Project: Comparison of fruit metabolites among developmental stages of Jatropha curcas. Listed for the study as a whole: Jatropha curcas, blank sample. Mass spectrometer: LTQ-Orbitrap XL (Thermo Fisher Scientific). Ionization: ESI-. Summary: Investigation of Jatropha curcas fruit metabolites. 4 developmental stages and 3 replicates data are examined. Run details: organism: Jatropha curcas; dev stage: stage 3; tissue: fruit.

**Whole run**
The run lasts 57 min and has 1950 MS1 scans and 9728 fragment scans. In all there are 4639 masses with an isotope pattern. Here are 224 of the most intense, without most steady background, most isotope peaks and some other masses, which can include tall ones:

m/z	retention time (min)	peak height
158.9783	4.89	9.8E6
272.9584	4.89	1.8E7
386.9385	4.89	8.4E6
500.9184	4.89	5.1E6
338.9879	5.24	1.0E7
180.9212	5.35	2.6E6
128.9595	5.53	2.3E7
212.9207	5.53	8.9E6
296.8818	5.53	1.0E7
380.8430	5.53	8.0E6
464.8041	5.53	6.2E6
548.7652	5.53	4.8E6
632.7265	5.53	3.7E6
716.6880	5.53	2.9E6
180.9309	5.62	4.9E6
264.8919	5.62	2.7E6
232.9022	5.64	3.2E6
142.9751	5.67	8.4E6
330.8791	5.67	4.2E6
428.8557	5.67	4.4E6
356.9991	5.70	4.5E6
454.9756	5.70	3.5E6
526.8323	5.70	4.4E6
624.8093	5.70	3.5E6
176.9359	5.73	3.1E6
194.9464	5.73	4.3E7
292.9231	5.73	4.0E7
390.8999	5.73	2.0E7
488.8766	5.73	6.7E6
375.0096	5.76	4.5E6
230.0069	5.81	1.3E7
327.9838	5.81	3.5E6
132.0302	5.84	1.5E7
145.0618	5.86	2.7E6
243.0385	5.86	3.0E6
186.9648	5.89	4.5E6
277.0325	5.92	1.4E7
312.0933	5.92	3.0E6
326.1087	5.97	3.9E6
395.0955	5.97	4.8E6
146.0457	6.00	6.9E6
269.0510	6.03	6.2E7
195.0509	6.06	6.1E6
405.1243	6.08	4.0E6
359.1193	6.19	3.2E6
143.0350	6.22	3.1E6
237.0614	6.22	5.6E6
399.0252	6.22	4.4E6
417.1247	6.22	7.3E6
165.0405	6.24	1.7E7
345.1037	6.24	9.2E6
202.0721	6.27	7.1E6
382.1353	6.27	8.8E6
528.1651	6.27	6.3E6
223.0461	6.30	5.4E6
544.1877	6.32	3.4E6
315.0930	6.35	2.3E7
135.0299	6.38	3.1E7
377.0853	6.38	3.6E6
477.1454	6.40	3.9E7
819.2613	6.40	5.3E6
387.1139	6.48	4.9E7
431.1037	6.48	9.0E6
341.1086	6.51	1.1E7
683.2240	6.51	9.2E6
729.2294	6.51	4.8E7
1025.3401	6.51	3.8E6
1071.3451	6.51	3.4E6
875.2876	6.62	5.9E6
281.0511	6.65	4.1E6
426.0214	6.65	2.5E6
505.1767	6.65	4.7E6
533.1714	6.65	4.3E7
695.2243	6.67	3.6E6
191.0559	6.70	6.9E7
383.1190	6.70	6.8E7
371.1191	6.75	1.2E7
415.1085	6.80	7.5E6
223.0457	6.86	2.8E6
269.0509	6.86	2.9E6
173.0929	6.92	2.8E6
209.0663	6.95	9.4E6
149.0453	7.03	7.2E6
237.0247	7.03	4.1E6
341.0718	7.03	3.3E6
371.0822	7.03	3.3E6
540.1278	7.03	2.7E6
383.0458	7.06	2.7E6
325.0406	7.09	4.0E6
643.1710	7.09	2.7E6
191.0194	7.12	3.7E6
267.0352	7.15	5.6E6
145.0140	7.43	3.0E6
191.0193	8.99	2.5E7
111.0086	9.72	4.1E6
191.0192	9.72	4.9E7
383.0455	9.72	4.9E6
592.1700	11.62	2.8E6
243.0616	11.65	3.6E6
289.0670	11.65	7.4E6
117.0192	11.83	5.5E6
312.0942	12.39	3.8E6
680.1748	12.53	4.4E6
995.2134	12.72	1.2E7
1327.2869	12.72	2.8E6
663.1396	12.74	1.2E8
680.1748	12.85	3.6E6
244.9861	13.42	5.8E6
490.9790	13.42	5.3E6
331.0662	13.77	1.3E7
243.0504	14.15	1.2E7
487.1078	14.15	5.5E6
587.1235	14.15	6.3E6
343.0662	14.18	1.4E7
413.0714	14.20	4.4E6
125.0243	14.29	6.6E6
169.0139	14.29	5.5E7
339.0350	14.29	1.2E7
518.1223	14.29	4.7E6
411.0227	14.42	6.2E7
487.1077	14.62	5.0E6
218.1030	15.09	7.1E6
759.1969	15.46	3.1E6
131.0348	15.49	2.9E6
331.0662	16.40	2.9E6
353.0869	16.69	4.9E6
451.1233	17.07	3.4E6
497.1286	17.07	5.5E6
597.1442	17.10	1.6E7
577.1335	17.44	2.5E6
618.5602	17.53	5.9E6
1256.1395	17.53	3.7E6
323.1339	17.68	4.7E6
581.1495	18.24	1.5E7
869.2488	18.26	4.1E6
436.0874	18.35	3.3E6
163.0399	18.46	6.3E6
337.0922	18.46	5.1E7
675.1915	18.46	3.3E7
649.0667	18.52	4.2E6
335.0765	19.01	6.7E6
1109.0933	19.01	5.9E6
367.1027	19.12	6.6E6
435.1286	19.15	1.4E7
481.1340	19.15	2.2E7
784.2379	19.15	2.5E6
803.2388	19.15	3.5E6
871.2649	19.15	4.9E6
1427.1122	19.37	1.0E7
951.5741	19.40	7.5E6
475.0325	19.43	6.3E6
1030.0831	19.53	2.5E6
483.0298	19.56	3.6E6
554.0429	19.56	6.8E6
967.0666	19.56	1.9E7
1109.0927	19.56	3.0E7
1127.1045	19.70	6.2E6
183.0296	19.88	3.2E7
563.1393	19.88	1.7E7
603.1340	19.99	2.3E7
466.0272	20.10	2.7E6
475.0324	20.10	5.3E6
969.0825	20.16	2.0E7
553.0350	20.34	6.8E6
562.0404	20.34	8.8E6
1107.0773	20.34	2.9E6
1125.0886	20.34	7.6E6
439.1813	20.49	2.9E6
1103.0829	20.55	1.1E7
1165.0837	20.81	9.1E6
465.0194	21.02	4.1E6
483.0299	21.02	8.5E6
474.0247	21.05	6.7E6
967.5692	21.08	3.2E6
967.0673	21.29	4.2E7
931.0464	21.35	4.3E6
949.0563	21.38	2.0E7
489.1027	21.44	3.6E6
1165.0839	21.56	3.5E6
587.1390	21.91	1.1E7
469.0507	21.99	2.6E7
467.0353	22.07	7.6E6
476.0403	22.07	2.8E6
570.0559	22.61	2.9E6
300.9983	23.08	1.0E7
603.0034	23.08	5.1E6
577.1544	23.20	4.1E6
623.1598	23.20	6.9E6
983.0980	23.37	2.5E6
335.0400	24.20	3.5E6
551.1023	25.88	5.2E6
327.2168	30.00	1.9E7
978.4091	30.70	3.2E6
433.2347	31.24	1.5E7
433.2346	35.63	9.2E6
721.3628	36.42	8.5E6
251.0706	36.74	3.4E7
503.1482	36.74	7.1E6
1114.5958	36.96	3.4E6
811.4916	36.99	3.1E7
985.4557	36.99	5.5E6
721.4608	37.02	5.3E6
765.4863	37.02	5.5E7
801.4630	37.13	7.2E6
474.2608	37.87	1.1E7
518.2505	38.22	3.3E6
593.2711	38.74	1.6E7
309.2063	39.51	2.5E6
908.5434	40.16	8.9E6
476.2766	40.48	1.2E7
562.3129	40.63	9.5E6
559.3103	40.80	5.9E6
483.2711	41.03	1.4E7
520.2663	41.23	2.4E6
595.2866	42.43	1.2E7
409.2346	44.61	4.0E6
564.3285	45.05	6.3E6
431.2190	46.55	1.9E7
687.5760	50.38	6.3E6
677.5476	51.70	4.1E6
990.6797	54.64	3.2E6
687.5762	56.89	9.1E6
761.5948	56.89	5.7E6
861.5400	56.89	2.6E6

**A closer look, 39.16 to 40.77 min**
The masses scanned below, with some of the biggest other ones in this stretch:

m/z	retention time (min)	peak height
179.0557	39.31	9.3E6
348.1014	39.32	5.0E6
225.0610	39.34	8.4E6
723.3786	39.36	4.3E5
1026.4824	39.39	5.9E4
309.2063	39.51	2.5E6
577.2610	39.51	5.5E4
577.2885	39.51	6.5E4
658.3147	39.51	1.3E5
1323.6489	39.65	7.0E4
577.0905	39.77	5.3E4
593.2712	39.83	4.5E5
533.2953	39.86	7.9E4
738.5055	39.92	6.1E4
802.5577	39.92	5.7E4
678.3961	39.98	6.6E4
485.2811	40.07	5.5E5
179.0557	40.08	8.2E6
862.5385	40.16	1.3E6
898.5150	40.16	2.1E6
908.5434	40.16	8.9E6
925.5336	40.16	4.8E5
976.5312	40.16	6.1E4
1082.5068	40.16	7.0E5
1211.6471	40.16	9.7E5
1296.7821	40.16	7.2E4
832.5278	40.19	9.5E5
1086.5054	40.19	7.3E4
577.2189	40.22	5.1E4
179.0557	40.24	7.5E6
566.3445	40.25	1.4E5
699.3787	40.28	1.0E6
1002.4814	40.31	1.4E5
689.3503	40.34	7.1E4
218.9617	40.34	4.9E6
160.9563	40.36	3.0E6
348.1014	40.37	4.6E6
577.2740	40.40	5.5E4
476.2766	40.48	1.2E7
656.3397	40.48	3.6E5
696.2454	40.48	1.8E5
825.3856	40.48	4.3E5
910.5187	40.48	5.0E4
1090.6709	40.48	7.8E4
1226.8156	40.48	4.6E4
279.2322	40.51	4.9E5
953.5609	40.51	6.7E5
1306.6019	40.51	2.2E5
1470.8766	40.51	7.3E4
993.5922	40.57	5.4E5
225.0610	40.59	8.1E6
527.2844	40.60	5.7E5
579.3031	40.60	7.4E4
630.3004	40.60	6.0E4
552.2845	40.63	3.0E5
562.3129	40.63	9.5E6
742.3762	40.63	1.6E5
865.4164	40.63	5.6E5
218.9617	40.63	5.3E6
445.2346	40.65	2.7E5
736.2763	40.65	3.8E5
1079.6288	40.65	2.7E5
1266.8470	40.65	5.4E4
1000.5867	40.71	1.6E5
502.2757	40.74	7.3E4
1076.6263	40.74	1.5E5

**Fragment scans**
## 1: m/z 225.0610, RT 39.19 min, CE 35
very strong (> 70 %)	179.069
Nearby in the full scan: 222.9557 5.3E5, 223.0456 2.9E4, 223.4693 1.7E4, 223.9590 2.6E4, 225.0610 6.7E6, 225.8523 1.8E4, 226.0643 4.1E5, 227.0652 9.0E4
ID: Tentative composition C7H13O8-. A better scan would help confirm this. Some main peaks are unassigned, so the spectrum may be mixed.

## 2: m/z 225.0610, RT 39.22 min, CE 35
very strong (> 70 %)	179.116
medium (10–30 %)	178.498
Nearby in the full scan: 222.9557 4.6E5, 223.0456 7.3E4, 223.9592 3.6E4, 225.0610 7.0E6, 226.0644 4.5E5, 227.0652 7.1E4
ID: Tentative composition C7H13O8-. A better scan would help confirm this. Some main peaks are unassigned, so the spectrum may be mixed.

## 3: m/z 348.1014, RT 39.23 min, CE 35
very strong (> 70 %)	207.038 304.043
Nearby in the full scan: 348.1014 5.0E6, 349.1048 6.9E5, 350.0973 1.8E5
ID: Tentatively Ampicillin, CC1(C)SC2C(NC(=O)C(N)c3ccccc3)C(=O)N2C1C(=O)O or a related isomer (C16H19N3O4S, [M-H]-). A better scan would help confirm this. Estimated probability 0.56.
Fragment ions:
  304.043 C13H10N3O4S- loss of C3H8

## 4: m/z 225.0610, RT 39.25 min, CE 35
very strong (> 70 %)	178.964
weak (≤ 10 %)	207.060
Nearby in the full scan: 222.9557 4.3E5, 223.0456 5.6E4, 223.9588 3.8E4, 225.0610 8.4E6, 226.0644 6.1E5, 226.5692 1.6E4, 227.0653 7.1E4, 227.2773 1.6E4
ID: Tentative composition C7H13O8-. A better scan would help confirm this. Some main peaks are unassigned, so the spectrum may be mixed.

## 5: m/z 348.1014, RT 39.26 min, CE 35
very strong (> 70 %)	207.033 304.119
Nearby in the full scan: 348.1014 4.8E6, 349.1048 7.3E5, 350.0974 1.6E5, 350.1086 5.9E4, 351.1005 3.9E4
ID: Tentatively Ampicillin, CC1(C)SC2C(NC(=O)C(N)c3ccccc3)C(=O)N2C1C(=O)O or a related isomer (C16H19N3O4S, [M-H]-). A better scan would help confirm this. Estimated probability 0.56.

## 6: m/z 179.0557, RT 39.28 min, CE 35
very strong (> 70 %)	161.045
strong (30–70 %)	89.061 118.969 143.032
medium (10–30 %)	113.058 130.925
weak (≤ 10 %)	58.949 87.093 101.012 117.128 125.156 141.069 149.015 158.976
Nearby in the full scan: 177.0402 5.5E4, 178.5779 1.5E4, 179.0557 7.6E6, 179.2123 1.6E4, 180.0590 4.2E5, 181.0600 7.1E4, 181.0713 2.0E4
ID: Composition C6H11O6-; not identified further. Estimated probability 0.91.
Fragment ions:
  89.061 C4H9O2- loss of C2H2O4
  161.045 C6H9O5- loss of H2O
Structure candidates for C6H12O6 [M-H]-, most likely first:
  3-deoxy-arabino-hexonic acid, O=C(O)C(O)CC(O)C(O)CO: 0.39
  2-deoxy-gluconic acid, O=C(O)CC(O)C(O)C(O)CO: 0.08
  other: 0.53

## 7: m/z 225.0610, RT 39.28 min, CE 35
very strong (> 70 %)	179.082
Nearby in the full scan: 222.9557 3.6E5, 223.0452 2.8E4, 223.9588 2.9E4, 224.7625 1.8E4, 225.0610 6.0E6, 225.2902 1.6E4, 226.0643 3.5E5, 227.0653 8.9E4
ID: Tentative composition C7H13O8-. A better scan would help confirm this. Some main peaks are unassigned, so the spectrum may be mixed.

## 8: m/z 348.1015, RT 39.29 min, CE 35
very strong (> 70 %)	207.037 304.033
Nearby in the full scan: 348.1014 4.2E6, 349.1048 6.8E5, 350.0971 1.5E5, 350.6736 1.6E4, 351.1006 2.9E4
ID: Tentatively Ampicillin, CC1(C)SC2C(NC(=O)C(N)c3ccccc3)C(=O)N2C1C(=O)O or a related isomer (C16H19N3O4S, [M-H]-). A better scan would help confirm this. Estimated probability 0.56.

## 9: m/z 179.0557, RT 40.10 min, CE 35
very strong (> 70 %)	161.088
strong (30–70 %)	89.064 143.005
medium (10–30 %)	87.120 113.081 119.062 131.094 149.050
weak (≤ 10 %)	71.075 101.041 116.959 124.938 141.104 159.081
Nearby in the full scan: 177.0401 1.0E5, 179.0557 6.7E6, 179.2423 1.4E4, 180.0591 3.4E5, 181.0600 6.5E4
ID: Tentative composition C6H11O6-. A better scan would help confirm this. Some main peaks are unassigned, so the spectrum may be mixed.

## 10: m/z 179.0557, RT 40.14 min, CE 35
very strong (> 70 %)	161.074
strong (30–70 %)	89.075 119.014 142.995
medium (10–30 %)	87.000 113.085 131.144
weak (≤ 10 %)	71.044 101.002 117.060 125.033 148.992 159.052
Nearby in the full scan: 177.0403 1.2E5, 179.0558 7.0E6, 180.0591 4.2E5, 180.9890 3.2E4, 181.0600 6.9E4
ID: Tentative composition C6H11O6-. A better scan would help confirm this. Some main peaks are unassigned, so the spectrum may be mixed.

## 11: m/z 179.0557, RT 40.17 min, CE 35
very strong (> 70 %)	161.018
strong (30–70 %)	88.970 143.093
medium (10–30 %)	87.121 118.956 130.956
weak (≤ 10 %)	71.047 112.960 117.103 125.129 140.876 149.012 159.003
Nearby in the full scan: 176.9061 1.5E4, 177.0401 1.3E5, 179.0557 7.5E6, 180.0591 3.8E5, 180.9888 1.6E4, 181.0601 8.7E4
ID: Tentative composition C6H11O6-. A better scan would help confirm this. Some main peaks are unassigned, so the spectrum may be mixed.

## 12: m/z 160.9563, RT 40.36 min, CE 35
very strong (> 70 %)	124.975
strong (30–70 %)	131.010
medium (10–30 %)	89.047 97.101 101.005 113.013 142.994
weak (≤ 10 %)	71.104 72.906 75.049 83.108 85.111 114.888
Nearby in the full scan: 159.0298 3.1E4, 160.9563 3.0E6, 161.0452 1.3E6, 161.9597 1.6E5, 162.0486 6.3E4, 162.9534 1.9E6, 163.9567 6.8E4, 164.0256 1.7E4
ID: Likely inorganic or metal-containing ion. A better scan would help confirm this. Estimated probability 0.78.

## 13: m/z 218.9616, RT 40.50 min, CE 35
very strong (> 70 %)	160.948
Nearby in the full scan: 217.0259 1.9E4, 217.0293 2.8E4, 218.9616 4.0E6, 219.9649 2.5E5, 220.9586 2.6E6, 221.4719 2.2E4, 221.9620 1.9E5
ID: Tentative composition C8H5Cl2O3-. Some main peaks are unassigned, so the spectrum may be mixed.

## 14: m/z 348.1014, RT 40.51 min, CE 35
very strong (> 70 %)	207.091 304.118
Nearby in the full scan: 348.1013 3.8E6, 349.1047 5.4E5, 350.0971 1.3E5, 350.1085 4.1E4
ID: Tentatively Ampicillin, CC1(C)SC2C(NC(=O)C(N)c3ccccc3)C(=O)N2C1C(=O)O or a related isomer (C16H19N3O4S, [M-H]-). A better scan would help confirm this. Estimated probability 0.56.
Fragment ions:
  207.091 C14H11N2- loss of C2H7NO4S

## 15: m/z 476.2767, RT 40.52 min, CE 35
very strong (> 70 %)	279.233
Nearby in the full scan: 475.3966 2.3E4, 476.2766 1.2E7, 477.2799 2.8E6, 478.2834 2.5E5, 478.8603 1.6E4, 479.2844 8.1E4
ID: Likely the lipid LPE 18:2 (C23H44NO7P, [M-H]-). A better scan would help confirm this. Estimated probability 0.73.
Fragment ions:
  279.233 C18H31O2- loss of C5H12NO5P

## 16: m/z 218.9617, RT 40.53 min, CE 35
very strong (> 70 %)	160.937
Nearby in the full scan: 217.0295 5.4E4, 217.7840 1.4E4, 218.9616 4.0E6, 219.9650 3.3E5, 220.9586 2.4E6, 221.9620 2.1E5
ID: Composition C8H5Cl2O3-; not identified further. A better scan would help confirm this. Some main peaks are unassigned, so the spectrum may be mixed.

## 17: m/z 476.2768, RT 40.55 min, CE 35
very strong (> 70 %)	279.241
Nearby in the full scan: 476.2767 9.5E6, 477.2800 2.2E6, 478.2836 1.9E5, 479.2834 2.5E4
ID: Composition C23H43NO7P-; not identified further. A better scan would help confirm this.

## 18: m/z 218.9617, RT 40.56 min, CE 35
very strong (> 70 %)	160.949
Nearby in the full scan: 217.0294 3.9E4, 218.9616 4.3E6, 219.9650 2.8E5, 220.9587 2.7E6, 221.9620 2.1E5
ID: Tentative composition C8H5Cl2O3-. Some main peaks are unassigned, so the spectrum may be mixed.

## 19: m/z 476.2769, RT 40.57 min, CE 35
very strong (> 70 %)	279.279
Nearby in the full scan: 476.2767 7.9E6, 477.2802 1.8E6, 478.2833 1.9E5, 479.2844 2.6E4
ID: Composition C23H43NO7P-; not identified further. A better scan would help confirm this.

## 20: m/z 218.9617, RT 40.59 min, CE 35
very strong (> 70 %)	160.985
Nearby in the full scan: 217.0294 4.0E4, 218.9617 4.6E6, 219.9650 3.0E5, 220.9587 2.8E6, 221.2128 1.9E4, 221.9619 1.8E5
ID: Tentative composition C8H5Cl2O3-. A better scan would help confirm this. Some main peaks are unassigned, so the spectrum may be mixed.

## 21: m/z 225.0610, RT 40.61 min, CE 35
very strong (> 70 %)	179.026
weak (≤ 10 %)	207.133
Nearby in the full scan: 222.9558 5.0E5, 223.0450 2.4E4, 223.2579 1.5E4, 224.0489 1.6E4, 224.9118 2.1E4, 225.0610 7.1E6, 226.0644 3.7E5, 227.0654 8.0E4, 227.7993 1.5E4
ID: Tentative composition C7H13O8-. Some main peaks are unassigned, so the spectrum may be mixed.

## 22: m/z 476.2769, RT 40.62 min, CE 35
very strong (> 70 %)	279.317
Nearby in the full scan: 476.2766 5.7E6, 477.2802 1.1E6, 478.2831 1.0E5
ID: Composition C23H43NO7P-; not identified further. A better scan would help confirm this. Some main peaks are unassigned, so the spectrum may be mixed.

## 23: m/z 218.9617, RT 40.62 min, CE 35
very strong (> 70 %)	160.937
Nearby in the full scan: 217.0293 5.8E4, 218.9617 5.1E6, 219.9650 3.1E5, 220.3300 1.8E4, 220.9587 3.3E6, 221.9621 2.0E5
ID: Composition C8H5Cl2O3-; not identified further. A better scan would help confirm this. Some main peaks are unassigned, so the spectrum may be mixed.

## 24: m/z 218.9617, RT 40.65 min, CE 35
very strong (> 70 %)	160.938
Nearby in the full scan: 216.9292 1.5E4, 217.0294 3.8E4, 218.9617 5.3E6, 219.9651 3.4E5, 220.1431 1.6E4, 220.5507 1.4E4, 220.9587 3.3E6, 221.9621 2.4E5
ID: Composition C8H5Cl2O3-; not identified further. A better scan would help confirm this. Some main peaks are unassigned, so the spectrum may be mixed.

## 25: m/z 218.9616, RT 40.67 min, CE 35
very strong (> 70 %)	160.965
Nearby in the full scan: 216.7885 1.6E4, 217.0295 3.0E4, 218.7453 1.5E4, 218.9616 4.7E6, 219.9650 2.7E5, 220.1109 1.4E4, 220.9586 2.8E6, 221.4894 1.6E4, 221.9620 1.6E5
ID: Composition C8H5Cl2O3-; not identified further. Some main peaks are unassigned, so the spectrum may be mixed.

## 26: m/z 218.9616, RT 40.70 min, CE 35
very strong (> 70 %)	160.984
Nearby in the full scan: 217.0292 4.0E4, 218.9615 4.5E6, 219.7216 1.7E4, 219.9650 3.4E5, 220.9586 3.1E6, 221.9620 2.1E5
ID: Tentative composition C8H5Cl2O3-. Some main peaks are unassigned, so the spectrum may be mixed.

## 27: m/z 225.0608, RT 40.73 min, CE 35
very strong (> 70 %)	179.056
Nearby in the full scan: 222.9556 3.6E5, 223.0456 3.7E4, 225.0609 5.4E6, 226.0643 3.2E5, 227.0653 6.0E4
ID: Tentative composition C7H13O8-. Estimated probability 0.68.
Fragment ions:
  179.056 C6H11O6- loss of CH2O2

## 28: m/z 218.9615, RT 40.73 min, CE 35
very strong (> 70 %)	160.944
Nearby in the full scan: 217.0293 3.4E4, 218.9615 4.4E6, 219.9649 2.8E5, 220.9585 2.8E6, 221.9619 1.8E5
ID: Tentative composition C8H5Cl2O3-. A better scan would help confirm this. Some main peaks are unassigned, so the spectrum may be mixed.

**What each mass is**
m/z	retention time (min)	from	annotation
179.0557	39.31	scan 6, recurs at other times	C6H11O6- (perhaps background, or a peak's tail)
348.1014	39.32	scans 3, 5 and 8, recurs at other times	tentatively Ampicillin or an isomer, C16H19N3O4S [M-H]- (perhaps background, or a peak's tail)
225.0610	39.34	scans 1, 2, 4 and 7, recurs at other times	tentatively C7H13O8- (the spectrum may be mixed) (perhaps background, or a peak's tail)
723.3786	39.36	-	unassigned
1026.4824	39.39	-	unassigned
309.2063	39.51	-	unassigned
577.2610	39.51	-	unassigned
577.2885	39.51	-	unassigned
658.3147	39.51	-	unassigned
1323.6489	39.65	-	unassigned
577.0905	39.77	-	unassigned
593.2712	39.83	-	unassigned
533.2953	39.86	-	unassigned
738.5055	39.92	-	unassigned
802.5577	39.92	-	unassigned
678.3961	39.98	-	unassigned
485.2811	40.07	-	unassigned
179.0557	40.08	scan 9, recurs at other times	tentatively C6H11O6- (the spectrum may be mixed) (perhaps background, or a peak's tail)
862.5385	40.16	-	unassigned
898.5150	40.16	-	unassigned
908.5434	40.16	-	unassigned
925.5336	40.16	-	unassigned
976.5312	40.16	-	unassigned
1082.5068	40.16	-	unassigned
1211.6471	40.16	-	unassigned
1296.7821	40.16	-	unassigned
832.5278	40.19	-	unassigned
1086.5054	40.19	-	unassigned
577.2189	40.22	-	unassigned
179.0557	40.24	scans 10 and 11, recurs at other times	tentatively C6H11O6- (the spectrum may be mixed) (perhaps background, or a peak's tail)
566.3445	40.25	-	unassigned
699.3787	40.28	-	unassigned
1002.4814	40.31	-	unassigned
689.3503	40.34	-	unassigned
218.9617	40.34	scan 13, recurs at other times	tentatively C8H5Cl2O3- (the spectrum may be mixed) (perhaps background, or a peak's tail)
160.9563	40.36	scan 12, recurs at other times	probably an inorganic or metal-containing ion (perhaps background, or a peak's tail)
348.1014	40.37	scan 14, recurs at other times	tentatively Ampicillin or an isomer, C16H19N3O4S [M-H]- (perhaps background, or a peak's tail)
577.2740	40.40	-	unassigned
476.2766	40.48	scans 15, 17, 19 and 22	likely LPE 18:2, C23H44NO7P [M-H]-
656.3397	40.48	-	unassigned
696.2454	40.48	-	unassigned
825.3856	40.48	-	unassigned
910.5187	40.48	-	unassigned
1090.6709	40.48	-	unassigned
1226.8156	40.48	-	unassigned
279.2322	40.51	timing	probably an in-source fragment of the molecule that gives 476.2766 (likely LPE 18:2)
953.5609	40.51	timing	probably [2M-H]- of the molecule that gives 476.2766 (likely LPE 18:2)
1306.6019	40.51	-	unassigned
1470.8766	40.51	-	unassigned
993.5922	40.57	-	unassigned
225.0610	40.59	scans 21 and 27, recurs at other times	tentatively C7H13O8- (the spectrum may be mixed) (perhaps background, or a peak's tail)
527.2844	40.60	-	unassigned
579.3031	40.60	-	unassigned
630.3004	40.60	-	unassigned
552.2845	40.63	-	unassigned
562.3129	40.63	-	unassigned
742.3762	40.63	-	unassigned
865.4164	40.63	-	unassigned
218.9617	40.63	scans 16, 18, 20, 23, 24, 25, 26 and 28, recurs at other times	probably C8H5Cl2O3- (the spectrum may be mixed) (perhaps background, or a peak's tail)
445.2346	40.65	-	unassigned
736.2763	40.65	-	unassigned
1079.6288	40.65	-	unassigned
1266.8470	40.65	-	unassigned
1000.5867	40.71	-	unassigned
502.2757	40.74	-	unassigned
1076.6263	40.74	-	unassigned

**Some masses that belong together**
- At 40.48 min, 3 masses probably come from one molecule, likely LPE 18:2 (C23H44NO7P): 476.2766 [M-H]-, 953.5609 [2M-H]- and 279.2322 fragment.